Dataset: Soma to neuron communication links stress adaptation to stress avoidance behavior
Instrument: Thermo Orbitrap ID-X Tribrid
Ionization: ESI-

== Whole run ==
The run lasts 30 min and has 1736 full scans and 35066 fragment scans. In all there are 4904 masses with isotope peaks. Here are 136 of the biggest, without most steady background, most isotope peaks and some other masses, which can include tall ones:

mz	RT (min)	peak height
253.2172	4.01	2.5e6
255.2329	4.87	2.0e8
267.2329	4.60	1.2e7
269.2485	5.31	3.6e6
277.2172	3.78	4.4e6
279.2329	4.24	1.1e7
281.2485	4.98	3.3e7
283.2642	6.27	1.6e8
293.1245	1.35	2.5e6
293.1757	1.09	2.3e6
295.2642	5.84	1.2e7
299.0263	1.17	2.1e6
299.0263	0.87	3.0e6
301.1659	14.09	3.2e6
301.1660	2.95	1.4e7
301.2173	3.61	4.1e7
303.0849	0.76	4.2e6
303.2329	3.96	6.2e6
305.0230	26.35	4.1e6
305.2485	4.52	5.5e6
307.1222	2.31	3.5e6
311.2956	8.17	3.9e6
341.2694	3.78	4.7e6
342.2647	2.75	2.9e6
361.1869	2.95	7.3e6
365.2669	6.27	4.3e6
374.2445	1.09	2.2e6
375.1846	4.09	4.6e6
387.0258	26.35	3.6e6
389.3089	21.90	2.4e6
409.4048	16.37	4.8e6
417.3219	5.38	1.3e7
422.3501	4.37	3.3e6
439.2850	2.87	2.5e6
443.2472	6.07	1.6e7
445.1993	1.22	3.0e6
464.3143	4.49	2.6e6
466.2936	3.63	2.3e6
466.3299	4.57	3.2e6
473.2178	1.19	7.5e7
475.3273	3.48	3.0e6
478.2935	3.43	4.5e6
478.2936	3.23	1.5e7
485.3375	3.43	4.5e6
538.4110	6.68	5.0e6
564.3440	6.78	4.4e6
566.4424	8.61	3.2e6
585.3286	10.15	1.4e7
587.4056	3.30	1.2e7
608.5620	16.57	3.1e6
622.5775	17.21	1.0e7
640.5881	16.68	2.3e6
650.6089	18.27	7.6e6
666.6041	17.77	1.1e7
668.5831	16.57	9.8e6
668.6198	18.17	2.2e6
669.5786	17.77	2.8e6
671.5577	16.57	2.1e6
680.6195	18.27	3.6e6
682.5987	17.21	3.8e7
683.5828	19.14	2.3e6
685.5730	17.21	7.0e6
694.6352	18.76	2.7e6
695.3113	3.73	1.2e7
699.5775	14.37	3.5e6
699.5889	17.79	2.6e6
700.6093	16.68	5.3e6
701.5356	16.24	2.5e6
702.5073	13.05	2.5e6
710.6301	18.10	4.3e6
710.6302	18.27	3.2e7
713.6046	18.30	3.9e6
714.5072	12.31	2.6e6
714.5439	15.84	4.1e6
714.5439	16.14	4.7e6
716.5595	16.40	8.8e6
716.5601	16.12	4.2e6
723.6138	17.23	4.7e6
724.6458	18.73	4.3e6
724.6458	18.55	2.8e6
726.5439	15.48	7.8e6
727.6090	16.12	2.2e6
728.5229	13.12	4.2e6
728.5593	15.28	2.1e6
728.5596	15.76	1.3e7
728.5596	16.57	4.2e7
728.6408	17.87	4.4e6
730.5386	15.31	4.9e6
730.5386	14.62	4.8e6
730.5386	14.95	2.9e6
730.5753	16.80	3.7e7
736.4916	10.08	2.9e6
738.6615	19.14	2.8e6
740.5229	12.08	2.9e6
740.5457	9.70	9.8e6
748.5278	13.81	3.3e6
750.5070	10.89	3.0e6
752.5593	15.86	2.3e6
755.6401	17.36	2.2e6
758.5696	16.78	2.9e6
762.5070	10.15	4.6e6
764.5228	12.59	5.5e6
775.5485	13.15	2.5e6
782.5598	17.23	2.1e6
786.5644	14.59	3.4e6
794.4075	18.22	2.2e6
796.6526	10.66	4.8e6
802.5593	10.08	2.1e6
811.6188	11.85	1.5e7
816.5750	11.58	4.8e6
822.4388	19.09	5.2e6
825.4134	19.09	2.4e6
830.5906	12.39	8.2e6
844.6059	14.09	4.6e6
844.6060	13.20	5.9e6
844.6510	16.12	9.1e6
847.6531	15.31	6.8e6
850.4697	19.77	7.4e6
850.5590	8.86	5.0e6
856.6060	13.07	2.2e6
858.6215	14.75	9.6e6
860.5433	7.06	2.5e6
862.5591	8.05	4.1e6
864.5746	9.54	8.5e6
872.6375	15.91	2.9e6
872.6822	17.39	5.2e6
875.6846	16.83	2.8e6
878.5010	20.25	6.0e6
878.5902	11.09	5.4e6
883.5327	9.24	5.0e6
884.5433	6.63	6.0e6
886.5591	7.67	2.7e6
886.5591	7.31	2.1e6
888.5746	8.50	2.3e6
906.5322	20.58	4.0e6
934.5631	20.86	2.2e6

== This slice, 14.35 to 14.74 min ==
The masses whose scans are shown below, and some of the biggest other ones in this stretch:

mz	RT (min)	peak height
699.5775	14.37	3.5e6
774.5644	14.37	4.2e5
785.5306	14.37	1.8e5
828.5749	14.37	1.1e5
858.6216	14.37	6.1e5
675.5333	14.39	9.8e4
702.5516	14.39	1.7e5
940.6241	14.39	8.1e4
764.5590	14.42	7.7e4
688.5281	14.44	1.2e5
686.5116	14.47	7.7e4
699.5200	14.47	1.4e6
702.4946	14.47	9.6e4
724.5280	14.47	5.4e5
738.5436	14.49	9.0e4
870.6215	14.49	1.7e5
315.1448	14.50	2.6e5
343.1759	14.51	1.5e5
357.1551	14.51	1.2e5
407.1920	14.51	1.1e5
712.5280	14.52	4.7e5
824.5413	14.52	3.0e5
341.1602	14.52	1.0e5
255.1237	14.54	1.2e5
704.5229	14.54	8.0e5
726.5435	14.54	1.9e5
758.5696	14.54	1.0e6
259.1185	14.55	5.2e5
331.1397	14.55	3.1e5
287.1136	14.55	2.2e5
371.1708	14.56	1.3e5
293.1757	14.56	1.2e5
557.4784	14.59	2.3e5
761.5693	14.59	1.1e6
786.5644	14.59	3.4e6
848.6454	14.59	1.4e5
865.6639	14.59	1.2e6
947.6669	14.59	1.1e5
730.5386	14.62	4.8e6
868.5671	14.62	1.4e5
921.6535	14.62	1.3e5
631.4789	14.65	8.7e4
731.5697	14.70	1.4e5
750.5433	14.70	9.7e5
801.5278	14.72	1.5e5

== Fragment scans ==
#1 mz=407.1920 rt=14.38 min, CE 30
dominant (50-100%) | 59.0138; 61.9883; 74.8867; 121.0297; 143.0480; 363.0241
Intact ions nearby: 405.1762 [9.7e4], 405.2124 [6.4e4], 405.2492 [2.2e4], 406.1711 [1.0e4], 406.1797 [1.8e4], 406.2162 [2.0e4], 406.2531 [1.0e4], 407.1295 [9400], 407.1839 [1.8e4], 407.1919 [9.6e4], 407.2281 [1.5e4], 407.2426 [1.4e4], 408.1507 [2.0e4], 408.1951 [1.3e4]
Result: Best ion formula, uncertain: C18H31O10-. This scan alone may not settle the call. Much of the strong signal is not assigned to this ion.

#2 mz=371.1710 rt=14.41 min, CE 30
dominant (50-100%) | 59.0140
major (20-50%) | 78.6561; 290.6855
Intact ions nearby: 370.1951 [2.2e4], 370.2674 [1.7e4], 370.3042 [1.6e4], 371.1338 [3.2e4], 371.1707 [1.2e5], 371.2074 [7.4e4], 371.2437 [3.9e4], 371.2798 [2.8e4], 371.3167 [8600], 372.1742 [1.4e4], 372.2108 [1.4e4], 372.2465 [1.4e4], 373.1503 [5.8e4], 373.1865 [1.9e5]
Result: Composition C18H27O8-; not identified further. This scan alone may not settle the call. The spectrum may be mixed.
Peak formulas, by exact mass: 59.0140 = C2H3O2-

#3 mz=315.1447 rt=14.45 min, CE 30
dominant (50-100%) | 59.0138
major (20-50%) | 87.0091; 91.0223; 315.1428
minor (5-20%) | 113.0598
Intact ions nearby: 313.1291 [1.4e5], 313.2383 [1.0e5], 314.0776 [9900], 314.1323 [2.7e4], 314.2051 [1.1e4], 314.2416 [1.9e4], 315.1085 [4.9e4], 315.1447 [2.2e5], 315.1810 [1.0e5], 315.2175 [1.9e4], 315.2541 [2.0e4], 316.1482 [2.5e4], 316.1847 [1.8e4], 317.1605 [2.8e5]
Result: Composition C15H23O7-; not identified further. This scan alone may not settle the call.
Peak formulas, by exact mass: 59.0138 = C2H3O2-; 87.0091 = C3H3O3-; 113.0598 = C6H9O2-; 315.1428 = C15H23O7- (precursor)

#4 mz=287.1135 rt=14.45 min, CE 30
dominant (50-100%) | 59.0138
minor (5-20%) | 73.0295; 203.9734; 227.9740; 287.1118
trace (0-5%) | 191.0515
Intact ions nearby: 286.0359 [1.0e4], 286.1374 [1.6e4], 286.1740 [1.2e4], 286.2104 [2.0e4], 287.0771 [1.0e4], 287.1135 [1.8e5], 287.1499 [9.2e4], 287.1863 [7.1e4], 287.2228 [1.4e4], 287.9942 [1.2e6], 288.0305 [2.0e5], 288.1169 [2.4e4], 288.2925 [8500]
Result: Best ion formula, uncertain: C13H19O7-. The spectrum may be mixed.
Peak formulas, by exact mass: 59.0138 = C2H3O2-; 73.0295 = C3H5O2-; 287.1118 = C13H19O7- (precursor)

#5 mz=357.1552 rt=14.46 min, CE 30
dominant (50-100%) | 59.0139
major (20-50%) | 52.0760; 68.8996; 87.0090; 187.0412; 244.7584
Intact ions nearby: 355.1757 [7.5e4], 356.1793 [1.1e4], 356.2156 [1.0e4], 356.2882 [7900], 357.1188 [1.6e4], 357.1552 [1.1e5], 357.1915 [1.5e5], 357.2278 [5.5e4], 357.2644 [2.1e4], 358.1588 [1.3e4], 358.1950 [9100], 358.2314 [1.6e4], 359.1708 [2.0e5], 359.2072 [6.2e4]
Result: Best ion formula, uncertain: C17H25O8-. The spectrum may be mixed.
Peak formulas, by exact mass: 59.0139 = C2H3O2-; 87.0090 = C3H3O3-

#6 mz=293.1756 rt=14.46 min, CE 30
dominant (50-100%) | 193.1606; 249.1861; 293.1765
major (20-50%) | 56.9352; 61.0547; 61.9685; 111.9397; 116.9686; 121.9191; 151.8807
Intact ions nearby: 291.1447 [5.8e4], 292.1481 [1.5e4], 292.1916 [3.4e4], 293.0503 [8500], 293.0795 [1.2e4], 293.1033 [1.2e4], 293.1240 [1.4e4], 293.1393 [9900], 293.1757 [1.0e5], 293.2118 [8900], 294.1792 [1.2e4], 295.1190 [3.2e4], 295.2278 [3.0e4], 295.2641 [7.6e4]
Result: Best ion formula, uncertain: C17H25O4-. Much of the strong signal is not assigned to this ion.

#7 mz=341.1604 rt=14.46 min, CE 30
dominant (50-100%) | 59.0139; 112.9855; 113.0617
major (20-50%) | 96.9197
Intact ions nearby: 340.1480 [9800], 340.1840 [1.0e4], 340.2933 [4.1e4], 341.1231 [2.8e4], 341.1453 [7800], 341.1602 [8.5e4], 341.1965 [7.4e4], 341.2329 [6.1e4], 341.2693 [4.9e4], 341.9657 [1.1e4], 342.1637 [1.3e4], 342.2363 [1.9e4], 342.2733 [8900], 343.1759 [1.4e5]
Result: Best ion formula, uncertain: C17H25O7-. The spectrum may be mixed.
Peak formulas, by exact mass: 59.0139 = C2H3O2-; 113.0617 = C6H9O2-

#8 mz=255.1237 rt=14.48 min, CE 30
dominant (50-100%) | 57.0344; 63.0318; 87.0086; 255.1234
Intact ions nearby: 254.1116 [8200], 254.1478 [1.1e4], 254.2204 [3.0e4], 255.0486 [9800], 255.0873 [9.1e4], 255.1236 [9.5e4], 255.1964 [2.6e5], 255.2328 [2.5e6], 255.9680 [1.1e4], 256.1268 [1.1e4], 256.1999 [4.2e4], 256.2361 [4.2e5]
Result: Best ion formula, uncertain: C13H19O5-. The spectrum may be mixed.
Peak formulas, by exact mass: 57.0344 = C3H5O-; 87.0086 = C3H3O3-; 255.1234 = C13H19O5- (precursor)

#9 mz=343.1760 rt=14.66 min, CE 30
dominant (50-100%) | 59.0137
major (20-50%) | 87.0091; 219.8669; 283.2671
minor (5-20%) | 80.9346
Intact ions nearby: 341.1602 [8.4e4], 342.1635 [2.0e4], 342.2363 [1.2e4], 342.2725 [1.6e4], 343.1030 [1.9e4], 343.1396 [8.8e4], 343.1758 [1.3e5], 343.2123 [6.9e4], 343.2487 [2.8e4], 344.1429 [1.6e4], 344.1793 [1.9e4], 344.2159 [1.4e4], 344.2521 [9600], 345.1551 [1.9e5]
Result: Composition C17H27O7-; not identified further.
Peak formulas, by exact mass: 59.0137 = C2H3O2-; 87.0091 = C3H3O3-

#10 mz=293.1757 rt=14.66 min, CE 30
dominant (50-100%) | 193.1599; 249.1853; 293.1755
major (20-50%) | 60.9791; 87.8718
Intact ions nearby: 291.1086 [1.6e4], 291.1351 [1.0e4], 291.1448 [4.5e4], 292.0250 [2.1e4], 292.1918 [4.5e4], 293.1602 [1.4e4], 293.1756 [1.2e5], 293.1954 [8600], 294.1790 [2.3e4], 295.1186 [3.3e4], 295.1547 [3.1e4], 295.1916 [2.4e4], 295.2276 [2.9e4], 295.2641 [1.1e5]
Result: Likely formula C17H26O4 ([M-H]-, ion C17H25O4-).
Peak formulas, by exact mass: 193.1599 = C13H21O-; 249.1853 = C16H25O2- loss of CO2; 293.1755 = C17H25O4- (precursor)
Possible structures for C17H26O4 [M-H]- (probability): CC(C(=O)O)C(=O)OC1(C(C)C)C2CC3CC(C2)CC1C3, p=0.09; CC(C(=O)O)C(=O)OC1(C(C)C)CC2CC1C1CCCC21, p=0.05; other, p=0.86

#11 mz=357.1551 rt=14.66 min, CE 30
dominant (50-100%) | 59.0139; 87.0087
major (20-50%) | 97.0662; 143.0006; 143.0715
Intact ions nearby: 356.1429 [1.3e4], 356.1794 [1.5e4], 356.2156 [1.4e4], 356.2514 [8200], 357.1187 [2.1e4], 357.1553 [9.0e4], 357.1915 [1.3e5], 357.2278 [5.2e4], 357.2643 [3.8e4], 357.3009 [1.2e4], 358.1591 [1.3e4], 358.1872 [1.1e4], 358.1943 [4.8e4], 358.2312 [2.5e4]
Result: Best ion formula, uncertain: C17H25O8-. The spectrum may be mixed.
Peak formulas, by exact mass: 59.0139 = C2H3O2-; 87.0087 = C3H3O3-; 97.0662 = C6H9O-; 143.0715 = C7H11O3-

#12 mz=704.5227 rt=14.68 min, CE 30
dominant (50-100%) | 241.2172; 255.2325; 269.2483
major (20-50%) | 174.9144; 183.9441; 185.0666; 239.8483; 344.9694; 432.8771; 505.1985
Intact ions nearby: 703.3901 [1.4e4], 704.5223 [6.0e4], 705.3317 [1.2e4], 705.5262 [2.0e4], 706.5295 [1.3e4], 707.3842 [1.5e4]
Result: Likely the lipid PE 33:0 (C38H76NO8P, [M-H]-).

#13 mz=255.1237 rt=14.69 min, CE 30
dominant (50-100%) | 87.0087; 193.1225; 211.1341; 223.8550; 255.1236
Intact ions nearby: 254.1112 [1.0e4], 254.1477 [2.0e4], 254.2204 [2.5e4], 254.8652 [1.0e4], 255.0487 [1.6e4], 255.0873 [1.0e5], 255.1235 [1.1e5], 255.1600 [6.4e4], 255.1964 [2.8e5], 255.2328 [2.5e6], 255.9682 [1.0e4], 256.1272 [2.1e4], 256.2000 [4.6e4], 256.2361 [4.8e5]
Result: Composition C13H19O5-; not identified further.
Peak formulas, by exact mass: 87.0087 = C3H3O3-; 193.1225 = C12H17O2- loss of CH2O3; 211.1341 = C12H19O3- loss of CO2; 255.1236 = C13H19O5- (precursor)
Possible structures for C13H20O5 [M-H]- (probability): 2-(4-hydroxycyclohexyl)-3-propan-2-ylbut-2-enedioic acid, CC(C)C(C(=O)O)=C(C(=O)O)C1CCC(O)CC1, p=0.26; 4-(7-hydroxyheptylidene)-2-methylpent-2-enedioic acid, CC(=CC(=CCCCCCCO)C(=O)O)C(=O)O, p=0.04; other, p=0.70

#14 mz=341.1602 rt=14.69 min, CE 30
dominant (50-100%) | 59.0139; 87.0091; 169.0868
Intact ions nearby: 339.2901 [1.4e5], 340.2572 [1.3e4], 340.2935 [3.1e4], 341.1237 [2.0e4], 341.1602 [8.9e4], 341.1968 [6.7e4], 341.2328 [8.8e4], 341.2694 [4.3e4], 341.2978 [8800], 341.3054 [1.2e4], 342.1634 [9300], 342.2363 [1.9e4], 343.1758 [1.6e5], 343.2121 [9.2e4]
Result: Composition C17H25O7-; not identified further.
Peak formulas, by exact mass: 59.0139 = C2H3O2-; 87.0091 = C3H3O3-; 169.0868 = C9H13O3-

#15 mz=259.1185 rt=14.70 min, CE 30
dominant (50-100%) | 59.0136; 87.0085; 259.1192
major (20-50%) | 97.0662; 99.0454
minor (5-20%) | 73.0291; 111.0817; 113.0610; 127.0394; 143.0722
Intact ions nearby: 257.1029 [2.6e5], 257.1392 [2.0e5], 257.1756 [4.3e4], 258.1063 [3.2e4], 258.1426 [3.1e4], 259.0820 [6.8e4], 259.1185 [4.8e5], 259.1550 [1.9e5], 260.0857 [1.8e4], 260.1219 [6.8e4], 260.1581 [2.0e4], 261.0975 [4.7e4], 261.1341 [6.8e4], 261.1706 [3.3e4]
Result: Composition C12H19O6-; not identified further.
Peak formulas, by exact mass: 59.0136 = C2H3O2-; 73.0291 = C3H5O2-; 87.0085 = C3H3O3-; 97.0662 = C6H9O-; 99.0454 = C5H7O2-; 111.0817 = C7H11O-; 113.0610 = C6H9O2-; 127.0394 = C6H7O3-; 143.0722 = C7H11O3-; 259.1192 = C12H19O6- (precursor)

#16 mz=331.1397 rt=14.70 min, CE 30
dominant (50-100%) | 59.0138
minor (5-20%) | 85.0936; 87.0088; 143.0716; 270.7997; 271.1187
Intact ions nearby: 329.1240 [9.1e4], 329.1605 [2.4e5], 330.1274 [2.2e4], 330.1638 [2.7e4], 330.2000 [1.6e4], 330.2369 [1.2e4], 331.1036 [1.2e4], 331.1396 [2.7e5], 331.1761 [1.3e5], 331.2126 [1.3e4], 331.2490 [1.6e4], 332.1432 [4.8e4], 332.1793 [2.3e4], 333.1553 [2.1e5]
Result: Composition C15H23O8-; not identified further.
Peak formulas, by exact mass: 59.0138 = C2H3O2-; 87.0088 = C3H3O3-; 143.0716 = C7H11O3-; 271.1187 = C13H19O6- loss of C2H4O2

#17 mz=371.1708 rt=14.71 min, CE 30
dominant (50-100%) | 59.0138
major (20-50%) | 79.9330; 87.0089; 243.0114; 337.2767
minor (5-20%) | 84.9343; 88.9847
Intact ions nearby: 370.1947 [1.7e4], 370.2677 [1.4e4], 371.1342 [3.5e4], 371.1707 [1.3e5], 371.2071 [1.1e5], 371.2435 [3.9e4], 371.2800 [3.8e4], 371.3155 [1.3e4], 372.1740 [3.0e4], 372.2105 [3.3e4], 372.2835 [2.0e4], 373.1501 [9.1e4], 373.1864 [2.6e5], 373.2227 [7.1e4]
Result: Composition C18H27O8-; not identified further. This scan alone may not settle the call. The spectrum may be mixed.
Peak formulas, by exact mass: 59.0138 = C2H3O2-; 87.0089 = C3H3O3-

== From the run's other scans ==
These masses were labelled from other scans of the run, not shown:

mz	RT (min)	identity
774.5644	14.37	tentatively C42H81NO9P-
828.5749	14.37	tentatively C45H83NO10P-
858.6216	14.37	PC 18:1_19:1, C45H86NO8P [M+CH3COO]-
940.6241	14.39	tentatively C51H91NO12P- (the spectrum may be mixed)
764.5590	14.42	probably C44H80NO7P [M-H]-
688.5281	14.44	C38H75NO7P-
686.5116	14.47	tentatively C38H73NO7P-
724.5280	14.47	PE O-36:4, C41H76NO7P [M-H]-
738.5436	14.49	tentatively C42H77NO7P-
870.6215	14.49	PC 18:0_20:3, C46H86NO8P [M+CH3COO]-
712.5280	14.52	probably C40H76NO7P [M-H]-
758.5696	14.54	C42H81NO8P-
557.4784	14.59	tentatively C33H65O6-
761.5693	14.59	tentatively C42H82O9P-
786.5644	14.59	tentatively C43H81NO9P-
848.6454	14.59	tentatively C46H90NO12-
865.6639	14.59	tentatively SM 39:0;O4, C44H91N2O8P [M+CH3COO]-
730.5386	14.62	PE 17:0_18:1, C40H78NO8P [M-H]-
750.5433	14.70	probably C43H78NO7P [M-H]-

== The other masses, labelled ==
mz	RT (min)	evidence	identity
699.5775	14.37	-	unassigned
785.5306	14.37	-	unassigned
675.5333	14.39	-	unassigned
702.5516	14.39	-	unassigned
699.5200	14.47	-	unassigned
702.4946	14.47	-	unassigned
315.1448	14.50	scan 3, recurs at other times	probably C15H23O7- (perhaps background, or a peak's tail)
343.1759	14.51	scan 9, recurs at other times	C17H27O7- (perhaps background, or a peak's tail)
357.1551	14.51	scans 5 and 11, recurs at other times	tentatively C17H25O8- (the spectrum may be mixed) (perhaps background, or a peak's tail)
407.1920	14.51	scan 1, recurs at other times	tentatively C18H31O10- (the spectrum may be mixed) (perhaps background, or a peak's tail)
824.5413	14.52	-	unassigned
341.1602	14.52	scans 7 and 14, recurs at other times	tentatively C17H25O7- (the spectrum may be mixed) (perhaps background, or a peak's tail)
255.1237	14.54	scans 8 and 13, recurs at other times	tentatively C13H19O5- (the spectrum may be mixed) (perhaps background, or a peak's tail)
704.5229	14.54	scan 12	likely PE 33:0, C38H76NO8P [M-H]-
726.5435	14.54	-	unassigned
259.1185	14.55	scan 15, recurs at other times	C12H19O6- (perhaps background, or a peak's tail)
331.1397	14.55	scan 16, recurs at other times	C15H23O8- (perhaps background, or a peak's tail)
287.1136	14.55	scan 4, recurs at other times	tentatively C13H19O7- (the spectrum may be mixed) (perhaps background, or a peak's tail)
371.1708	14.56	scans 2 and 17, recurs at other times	probably C18H27O8- (the spectrum may be mixed) (perhaps background, or a peak's tail)
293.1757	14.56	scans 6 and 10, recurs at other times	probably C17H26O4 [M-H]- (perhaps background, or a peak's tail)
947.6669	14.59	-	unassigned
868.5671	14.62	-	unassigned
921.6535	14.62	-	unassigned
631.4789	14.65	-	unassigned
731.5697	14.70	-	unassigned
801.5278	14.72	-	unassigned